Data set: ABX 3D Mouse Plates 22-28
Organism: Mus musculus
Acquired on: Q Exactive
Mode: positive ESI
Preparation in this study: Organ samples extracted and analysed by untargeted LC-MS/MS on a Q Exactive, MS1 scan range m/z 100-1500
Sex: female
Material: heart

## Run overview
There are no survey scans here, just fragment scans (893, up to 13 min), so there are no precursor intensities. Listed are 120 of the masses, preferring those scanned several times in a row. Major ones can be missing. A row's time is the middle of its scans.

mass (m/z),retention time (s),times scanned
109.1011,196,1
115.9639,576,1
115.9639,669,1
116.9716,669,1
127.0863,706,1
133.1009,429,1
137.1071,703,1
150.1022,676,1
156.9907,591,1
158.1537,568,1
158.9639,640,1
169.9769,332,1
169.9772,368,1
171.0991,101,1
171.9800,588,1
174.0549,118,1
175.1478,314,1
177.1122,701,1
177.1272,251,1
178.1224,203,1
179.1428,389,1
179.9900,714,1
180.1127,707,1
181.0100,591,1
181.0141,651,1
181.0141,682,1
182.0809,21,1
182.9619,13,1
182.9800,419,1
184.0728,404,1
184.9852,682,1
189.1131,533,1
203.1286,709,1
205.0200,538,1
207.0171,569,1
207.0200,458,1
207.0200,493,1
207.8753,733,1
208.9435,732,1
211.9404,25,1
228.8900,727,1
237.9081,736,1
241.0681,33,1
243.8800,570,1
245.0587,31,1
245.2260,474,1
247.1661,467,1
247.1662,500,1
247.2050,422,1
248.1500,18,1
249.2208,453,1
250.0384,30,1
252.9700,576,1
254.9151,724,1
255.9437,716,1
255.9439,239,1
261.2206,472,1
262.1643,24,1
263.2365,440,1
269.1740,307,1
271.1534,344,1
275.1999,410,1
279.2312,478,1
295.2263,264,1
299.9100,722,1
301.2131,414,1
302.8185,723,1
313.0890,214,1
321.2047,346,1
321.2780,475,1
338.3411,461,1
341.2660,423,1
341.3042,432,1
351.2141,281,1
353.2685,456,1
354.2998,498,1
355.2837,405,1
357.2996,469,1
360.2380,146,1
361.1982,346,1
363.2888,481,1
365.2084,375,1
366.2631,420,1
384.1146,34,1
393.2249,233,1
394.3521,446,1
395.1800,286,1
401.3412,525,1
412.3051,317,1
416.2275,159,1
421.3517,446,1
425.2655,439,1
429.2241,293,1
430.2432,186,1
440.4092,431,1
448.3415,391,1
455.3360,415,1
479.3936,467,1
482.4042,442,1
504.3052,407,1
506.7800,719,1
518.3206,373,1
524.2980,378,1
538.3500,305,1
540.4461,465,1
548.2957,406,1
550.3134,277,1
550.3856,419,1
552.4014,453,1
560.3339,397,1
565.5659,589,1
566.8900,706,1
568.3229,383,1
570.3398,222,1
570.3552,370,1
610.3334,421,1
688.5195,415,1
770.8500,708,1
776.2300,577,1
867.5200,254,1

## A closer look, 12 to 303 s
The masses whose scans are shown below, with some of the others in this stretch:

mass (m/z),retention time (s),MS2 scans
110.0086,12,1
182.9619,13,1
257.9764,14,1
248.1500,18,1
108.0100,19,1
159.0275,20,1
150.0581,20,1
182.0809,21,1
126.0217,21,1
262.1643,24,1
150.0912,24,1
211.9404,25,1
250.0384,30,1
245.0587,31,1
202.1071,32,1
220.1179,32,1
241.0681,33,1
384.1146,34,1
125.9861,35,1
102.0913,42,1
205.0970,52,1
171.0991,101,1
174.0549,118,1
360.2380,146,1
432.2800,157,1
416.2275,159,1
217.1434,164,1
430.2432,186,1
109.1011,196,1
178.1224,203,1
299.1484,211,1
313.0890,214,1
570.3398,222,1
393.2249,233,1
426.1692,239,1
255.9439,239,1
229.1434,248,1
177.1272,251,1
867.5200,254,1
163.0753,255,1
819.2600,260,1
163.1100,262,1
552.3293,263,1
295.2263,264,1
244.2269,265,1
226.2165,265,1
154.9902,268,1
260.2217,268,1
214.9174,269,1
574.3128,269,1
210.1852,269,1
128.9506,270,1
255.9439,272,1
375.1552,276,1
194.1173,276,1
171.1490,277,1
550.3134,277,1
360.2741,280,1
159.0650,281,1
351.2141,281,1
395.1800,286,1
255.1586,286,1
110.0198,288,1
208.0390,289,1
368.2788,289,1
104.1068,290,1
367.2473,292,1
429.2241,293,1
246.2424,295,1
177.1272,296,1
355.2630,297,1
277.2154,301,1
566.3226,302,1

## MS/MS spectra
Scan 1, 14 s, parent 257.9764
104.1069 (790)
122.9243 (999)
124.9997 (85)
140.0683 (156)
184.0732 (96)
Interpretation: Likely inorganic or metal-containing ion. This scan alone may not settle the call.

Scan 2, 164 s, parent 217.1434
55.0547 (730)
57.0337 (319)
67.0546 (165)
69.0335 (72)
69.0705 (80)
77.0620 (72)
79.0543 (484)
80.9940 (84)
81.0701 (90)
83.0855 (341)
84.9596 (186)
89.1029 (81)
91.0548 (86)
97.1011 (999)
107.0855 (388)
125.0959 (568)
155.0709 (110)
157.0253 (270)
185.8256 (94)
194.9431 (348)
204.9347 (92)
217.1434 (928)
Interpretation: Tentatively the lipid MG 8:0;O (C11H22O5, [M+H-H2O]+).
Fragment ions:
55.0547: C4H7+ (loss of C7H14O4)
57.0337: C3H5O+ (loss of C8H16O3)
67.0546: C5H7+ (loss of C6H14O4)
69.0335: C4H5O+ (loss of C7H16O3)
69.0705: C5H9+ (loss of C6H12O4)
79.0543: C6H7+
81.0701: C6H9+ (loss of C5H12O4)
83.0855: C6H11+ (loss of C5H10O4)
91.0548: C7H7+
97.1011: C7H13+ (loss of C4H8O4)
107.0855: C8H11+
125.0959: C8H13O+ (loss of C3H8O3)
155.0709: C8H11O3+
217.1434: C11H21O4+ precursor

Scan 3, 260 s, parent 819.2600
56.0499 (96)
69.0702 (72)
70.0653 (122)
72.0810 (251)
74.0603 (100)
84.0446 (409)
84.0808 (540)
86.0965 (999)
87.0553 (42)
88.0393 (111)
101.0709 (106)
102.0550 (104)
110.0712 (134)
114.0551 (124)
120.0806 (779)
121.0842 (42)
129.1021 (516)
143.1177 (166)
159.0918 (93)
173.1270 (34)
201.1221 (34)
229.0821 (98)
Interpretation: Fragments with one fitting formula: 159.0918 C10H11N2+, 143.1177 C7H15N2O+, 129.1021 C6H13N2O+, 120.0806 C8H10N+, 114.0551 C5H8NO2+, 110.0712 C5H8N3+, 102.0550 C4H8NO2+, 101.0709 C4H9N2O+, 88.0393 C3H6NO2+, 86.0965 C5H12N+, 84.0808 C5H10N+, 84.0446 C4H6NO+, 74.0603 C3H8NO+, 72.0810 C4H10N+, 70.0653 C4H8N+, 69.0702 C5H9+, 56.0499 C3H6N+. Commonly read as 120.0806 (phenylalanine immonium), 86.0965 (leucine or isoleucine immonium), 84.0808 (lysine or pipecolate immonium), though other structures fit. No formula scored well. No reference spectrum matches.

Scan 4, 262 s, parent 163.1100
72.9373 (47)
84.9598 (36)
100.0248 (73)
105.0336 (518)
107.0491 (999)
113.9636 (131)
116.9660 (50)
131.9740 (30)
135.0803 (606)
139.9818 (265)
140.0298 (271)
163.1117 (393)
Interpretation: C11H15O+; most likely C11H14O as [M+H]+. No structure assigned.
Fragment ions:
105.0336: C7H5O+ (loss of C4H10)
107.0491: C7H7O+ (loss of C4H8)
135.0803: C9H11O+ (loss of C2H4)
163.1117: C11H15O+ precursor

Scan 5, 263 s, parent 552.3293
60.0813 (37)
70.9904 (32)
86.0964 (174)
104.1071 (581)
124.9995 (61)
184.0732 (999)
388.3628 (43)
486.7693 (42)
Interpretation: Tentatively the lipid LPC 18:2;O2 (C26H50NO9P, [M+H]+).
Fragment ions:
86.0964: C5H12N+
104.1071: C5H14NO+
124.9995: C2H6O4P+
184.0732: C5H15NO4P+

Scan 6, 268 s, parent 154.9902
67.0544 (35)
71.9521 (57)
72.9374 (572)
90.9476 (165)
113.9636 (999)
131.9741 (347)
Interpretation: Likely inorganic or metal-containing ion.

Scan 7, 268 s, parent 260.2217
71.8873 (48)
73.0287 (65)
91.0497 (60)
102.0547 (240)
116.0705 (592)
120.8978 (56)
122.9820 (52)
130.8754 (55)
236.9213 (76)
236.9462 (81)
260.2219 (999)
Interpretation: C14H30NO3+; most likely C14H29NO3 as [M+H]+. No structure assigned. This scan alone may not settle the call.
Fragment ions:
73.0287: C3H5O2+ (loss of C11H25NO)
102.0547: C4H8NO2+ (loss of C10H22O)
116.0705: C5H10NO2+ (loss of C9H20O)
260.2219: C14H30NO3+ precursor

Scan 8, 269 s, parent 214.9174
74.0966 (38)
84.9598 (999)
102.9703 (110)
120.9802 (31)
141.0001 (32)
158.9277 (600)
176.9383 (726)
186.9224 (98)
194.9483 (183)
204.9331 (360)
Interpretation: Likely inorganic or metal-containing ion.

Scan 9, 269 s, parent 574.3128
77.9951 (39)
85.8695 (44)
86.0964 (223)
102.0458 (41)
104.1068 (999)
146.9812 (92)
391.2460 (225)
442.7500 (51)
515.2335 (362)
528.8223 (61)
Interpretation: Tentatively the lipid LPC 18:2;O2 (C26H50NO9P, [M+Na]+).
Fragment ions:
86.0964: C5H12N+
104.1068: C5H14NO+
146.9812: C2H5NaO4P+
391.2460: C21H36NaO5+ (loss of C5H14NO4P)

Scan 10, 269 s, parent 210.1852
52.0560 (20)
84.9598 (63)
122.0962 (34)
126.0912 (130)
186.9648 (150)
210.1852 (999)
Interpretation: The ion is C13H24NO+. This scan alone may not settle the call.

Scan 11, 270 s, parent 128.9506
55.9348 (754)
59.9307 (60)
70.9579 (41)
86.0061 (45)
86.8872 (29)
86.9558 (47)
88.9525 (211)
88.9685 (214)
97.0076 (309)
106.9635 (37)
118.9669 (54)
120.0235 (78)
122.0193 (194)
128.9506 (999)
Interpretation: Likely inorganic or metal-containing ion.

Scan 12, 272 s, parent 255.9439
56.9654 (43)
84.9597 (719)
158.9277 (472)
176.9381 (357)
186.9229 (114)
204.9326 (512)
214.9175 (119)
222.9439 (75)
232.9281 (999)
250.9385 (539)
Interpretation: Likely inorganic or metal-containing ion.

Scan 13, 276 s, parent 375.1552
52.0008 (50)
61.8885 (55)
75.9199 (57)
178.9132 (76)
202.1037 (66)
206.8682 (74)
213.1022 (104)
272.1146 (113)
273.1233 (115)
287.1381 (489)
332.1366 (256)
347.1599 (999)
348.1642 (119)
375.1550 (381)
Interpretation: C19H23N2O6+; most likely C19H22N2O6 as [M+H]+. No structure assigned.
Candidates for C19H22N2O6 [M+H]+, with the chance of each:
27% Cc1c(C=O)[nH]c(Cc2[nH]c(C=O)c(C)c2CCC(=O)O)c1CCC(=O)O
4% COC(=O)CCc1c(C=O)[nH]c(C=C2NC(=O)C(CCC(=O)O)=C2C)c1C (in silico)
3% COC(=O)CCc1c(C=C2NC(=O)C(C)=C2CCC(=O)O)[nH]c(C=O)c1C (in silico)
66% something else
Fragment ions:
213.1022: C13H13N2O+ (loss of C6H10O5)
272.1146: C15H16N2O3+•
273.1233: C15H17N2O3+ (loss of C4H6O3)
287.1381: C16H19N2O3+ (loss of C3H4O3)
332.1366: C17H20N2O5+•
347.1599: C18H23N2O5+ (loss of CO)
375.1550: C19H23N2O6+ precursor

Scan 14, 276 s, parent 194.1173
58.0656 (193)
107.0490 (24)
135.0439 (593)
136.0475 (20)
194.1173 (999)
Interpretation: Tentatively (4-carboxyphenyl)methyl-trimethylazanium, C[N+](C)(C)Cc1ccc(C(=O)O)cc1 (C11H16NO2, [M]+).
Candidates for C11H16NO2 [M]+, with the chance of each:
58% (4-carboxyphenyl)methyl-trimethylazanium, C[N+](C)(C)Cc1ccc(C(=O)O)cc1
6% (3-carboxyphenyl)methyl-trimethylazanium, C[N+](C)(C)Cc1cccc(C(=O)O)c1
36% something else
Fragment ions:
58.0656: C3H8N+ (loss of C8H8O2)
135.0439: C8H7O2+ (loss of C3H9N)
194.1173: C11H16NO2+ precursor

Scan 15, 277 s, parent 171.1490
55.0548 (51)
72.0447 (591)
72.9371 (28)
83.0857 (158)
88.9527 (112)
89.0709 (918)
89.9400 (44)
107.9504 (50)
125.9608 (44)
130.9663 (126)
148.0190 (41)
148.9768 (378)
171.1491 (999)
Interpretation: C9H19N2O+; most likely C9H18N2O as [M+H]+. No structure assigned.
Candidates for C9H18N2O [M+H]+, with the chance of each:
49% 3-Cyclohexyl-1,1-dimethylurea, CN(C)C(=O)NC1CCCCC1
51% something else
Fragment ions:
55.0548: C4H7+ (loss of C5H12N2O)
72.0447: C3H6NO+ (loss of C6H13N)
83.0857: C6H11+ (loss of C3H8N2O)
89.0709: C3H9N2O+ (loss of C6H10)
171.1491: C9H19N2O+ precursor

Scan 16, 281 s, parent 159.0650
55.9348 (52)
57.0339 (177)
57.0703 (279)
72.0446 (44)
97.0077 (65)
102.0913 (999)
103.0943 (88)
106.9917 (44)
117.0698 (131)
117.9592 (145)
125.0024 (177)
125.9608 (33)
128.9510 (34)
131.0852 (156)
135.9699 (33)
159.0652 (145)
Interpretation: Best ion formula, uncertain: C7H11O4+. This scan alone may not settle the call.

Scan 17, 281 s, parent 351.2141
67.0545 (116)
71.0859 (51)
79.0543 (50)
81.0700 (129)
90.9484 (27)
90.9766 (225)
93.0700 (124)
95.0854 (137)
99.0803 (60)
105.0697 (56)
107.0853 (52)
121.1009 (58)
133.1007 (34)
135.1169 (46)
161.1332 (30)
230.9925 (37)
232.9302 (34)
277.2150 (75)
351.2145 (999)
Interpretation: Best ion formula, uncertain: C18H32NaO5+. This scan alone may not settle the call.
Fragment ions:
67.0545: C5H7+
71.0859: C5H11+
79.0543: C6H7+
81.0700: C6H9+
93.0700: C7H9+
95.0854: C7H11+
99.0803: C6H11O+
105.0697: C8H9+
107.0853: C8H11+
121.1009: C9H13+
133.1007: C10H13+
135.1169: C10H15+
161.1332: C12H17+
351.2145: C18H32NaO5+ precursor

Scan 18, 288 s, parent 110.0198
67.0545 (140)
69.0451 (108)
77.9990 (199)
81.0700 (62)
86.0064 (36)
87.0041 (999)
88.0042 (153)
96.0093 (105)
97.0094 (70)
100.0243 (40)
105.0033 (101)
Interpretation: Likely inorganic or metal-containing ion. This scan alone may not settle the call.

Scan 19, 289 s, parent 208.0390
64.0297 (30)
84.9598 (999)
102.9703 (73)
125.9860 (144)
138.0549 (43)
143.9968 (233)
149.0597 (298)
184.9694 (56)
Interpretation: Likely inorganic or metal-containing ion.

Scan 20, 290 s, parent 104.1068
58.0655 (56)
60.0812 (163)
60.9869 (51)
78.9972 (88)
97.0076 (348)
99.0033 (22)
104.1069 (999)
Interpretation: The ion is C5H14NO+.

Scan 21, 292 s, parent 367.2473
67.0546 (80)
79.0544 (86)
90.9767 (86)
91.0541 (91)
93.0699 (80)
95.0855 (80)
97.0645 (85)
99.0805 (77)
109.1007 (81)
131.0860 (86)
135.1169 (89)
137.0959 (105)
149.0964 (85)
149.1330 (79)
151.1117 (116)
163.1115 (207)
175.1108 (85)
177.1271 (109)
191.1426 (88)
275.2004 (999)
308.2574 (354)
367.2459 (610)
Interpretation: C21H35O5+; most likely C21H34O5 as [M+H]+. No structure assigned.
Fragment ions:
67.0546: C5H7+
79.0544: C6H7+
91.0541: C7H7+
93.0699: C7H9+
95.0855: C7H11+
97.0645: C6H9O+
99.0805: C6H11O+
109.1007: C8H13+
131.0860: C10H11+
135.1169: C10H15+
137.0959: C9H13O+
149.0964: C10H13O+
149.1330: C11H17+
151.1117: C10H15O+
163.1115: C11H15O+
175.1108: C12H15O+ (loss of C9H20O4)
177.1271: C12H17O+ (loss of C9H18O4)
191.1426: C13H19O+ (loss of C8H16O4)
275.2004: C18H27O2+ (loss of C3H8O3)
367.2459: C21H35O5+ precursor

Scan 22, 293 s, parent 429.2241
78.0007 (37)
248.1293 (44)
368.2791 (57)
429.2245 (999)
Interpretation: Best ion formula, uncertain: C23H34NaO6+. This scan alone may not settle the call.

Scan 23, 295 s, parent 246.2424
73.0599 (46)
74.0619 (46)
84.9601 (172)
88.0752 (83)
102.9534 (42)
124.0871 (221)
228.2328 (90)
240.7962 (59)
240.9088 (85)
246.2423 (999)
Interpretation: Best ion formula, uncertain: C14H32NO2+.

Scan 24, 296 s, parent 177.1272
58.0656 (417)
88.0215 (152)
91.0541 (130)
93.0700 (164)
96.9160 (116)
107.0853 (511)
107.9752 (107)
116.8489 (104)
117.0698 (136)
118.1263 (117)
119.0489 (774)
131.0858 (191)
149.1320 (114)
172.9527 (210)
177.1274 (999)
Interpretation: C12H17O+; most likely C12H16O as [M+H]+. No structure assigned.
Candidates for C12H16O [M+H]+, with the chance of each:
7% 2-propan-2-ylidene-4,5,6,7-tetrahydro-3H-inden-1-one, CC(C)=C1CC2=C(CCCC2)C1=O
5% 4-butylidene-6,7-dihydro-5H-1-benzofuran, CCCC=C1CCCc2occc21
88% something else
Fragment ions:
91.0541: C7H7+ (loss of C5H10O)
93.0700: C7H9+ (loss of C5H8O)
107.0853: C8H11+ (loss of C4H6O)
117.0698: C9H9+ (loss of C3H8O)
119.0489: C8H7O+ (loss of C4H10)
131.0858: C10H11+ (loss of C2H6O)
149.1320: C11H17+ (loss of CO)
177.1274: C12H17O+ precursor

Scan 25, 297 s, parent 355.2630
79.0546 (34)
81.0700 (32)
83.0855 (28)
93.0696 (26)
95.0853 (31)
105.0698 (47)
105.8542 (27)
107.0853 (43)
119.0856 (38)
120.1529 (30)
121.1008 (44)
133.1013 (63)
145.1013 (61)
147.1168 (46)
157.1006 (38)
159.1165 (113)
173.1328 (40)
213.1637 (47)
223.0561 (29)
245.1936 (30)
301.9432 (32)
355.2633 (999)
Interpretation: Best ion formula, uncertain: C24H35O2+. Class: Steroids and steroid derivatives.
Candidates for C24H38O4 [M+H-2H2O]+, with the chance of each:
5% CC(CCC(=O)O)C1CCC2C3CC(=O)C4CC(O)CCC4(C)C3CCC12C
4% 12alpha-hydroxy-3-oxo-5beta-cholan-24-oate, CC(CCC(=O)O)C1CCC2C3CCC4CC(=O)CCC4(C)C3CC(O)C12C
4% COC(=O)CC(C)C1CCC2C3C(O)CC4CC(=O)CCC4(C)C3CCC12C
87% something else
Fragment ions:
79.0546: C6H7+
81.0700: C6H9+
83.0855: C6H11+
93.0696: C7H9+
95.0853: C7H11+
105.0698: C8H9+
107.0853: C8H11+
119.0856: C9H11+
121.1008: C9H13+
133.1013: C10H13+
145.1013: C11H13+
147.1168: C11H15+
157.1006: C12H13+ (loss of C12H22O2)
159.1165: C12H15+ (loss of C12H20O2)
173.1328: C13H17+ (loss of C11H18O2)
213.1637: C16H21+ (loss of C8H14O2)
355.2633: C24H35O2+ precursor

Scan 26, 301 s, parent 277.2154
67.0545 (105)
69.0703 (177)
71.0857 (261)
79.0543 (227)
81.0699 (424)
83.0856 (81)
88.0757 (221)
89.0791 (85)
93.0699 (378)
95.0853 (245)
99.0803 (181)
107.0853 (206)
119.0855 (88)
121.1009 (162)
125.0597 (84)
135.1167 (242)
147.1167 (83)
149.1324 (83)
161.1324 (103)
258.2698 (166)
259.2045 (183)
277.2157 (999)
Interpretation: Neutral losses: H2O to 259.2045. Fragments with one fitting formula: 161.1324 C12H17+, 149.1324 C11H17+, 147.1167 C11H15+, 135.1167 C10H15+, 125.0597 C7H9O2+, 121.1009 C9H13+, 119.0855 C9H11+, 107.0853 C8H11+, 99.0803 C6H11O+, 95.0853 C7H11+, 93.0699 C7H9+, 83.0856 C6H11+, 81.0699 C6H9+, 79.0543 C6H7+, 71.0857 C5H11+, 69.0703 C5H9+, 67.0545 C5H7+. No formula scored well. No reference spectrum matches.

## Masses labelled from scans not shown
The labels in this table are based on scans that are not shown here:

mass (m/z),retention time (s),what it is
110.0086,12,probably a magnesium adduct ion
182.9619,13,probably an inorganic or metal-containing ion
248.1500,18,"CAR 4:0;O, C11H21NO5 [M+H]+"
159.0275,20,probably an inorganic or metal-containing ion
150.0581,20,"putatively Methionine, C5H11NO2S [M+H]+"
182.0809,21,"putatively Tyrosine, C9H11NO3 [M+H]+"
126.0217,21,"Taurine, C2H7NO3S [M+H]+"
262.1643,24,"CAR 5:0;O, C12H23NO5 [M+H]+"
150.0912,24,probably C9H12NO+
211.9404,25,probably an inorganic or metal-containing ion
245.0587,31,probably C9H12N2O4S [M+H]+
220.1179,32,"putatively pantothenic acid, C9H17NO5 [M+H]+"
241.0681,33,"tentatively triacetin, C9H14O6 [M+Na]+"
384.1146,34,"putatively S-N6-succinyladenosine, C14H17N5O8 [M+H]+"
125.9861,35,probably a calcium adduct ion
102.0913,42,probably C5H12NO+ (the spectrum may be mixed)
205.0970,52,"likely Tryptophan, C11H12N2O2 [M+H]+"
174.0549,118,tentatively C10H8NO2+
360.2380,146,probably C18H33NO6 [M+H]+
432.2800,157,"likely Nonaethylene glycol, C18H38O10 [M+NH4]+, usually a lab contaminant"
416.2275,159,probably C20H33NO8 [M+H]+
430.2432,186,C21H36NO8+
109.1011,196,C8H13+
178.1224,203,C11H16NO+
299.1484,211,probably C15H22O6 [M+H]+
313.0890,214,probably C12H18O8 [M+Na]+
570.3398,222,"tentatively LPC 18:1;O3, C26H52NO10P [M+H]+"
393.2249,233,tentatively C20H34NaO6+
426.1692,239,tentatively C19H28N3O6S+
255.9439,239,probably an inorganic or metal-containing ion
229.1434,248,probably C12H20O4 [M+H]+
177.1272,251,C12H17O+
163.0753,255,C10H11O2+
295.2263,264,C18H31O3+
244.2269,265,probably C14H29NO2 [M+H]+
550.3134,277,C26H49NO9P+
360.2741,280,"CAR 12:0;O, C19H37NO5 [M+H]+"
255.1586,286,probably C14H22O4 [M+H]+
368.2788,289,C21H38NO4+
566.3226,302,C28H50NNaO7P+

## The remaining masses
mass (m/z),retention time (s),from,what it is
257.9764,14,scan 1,probably an inorganic or metal-containing ion
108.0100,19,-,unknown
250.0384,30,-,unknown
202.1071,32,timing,probably [M+H-H2O]+ of the molecule that gives 220.1179 (putatively pantothenic acid)
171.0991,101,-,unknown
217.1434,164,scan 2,"tentatively MG 8:0;O, C11H22O5 [M+H-H2O]+"
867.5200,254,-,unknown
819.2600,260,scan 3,unknown
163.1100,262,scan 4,probably C11H14O [M+H]+
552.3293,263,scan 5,"tentatively LPC 18:2;O2, C26H50NO9P [M+H]+"
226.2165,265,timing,probably [M+H-H2O]+ of the molecule that gives 244.2269 (C14H29NO2)
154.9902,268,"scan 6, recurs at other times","probably an inorganic or metal-containing ion (perhaps background, or a peak's tail)"
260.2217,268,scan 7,probably C14H29NO3 [M+H]+
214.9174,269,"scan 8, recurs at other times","probably an inorganic or metal-containing ion (perhaps background, or a peak's tail)"
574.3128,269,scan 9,"tentatively LPC 18:2;O2, C26H50NO9P [M+Na]+"
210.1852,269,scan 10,probably C13H24NO+
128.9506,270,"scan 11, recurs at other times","probably an inorganic or metal-containing ion (perhaps background, or a peak's tail)"
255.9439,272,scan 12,probably an inorganic or metal-containing ion
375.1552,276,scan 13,probably C19H22N2O6 [M+H]+
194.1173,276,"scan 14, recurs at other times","tentatively (4-carboxyphenyl)methyl-trimethylazanium, C11H16NO2 [M]+, usually a lab contaminant (perhaps background, or a peak's tail)"
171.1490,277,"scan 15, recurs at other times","probably C9H18N2O [M+H]+ (perhaps background, or a peak's tail)"
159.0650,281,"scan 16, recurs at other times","tentatively C7H11O4+ (perhaps background, or a peak's tail)"
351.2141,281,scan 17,tentatively C18H32NaO5+
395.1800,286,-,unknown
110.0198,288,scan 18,probably an inorganic or metal-containing ion
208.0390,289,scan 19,probably an inorganic or metal-containing ion
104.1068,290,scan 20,probably C5H14NO+
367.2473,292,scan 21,probably C21H34O5 [M+H]+
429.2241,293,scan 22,tentatively C23H34NaO6+
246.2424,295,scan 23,tentatively C14H32NO2+
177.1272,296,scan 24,probably C12H16O [M+H]+
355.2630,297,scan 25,tentatively C24H35O2+
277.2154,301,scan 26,unknown

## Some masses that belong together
- At 32 s, 2 masses probably come from one molecule, putatively pantothenic acid (C9H17NO5): 220.1179 [M+H]+ and 202.1071 [M+H-H2O]+.
- At 265 s, 2 masses probably come from one molecule, C14H29NO2: 244.2269 [M+H]+ and 226.2165 [M+H-H2O]+.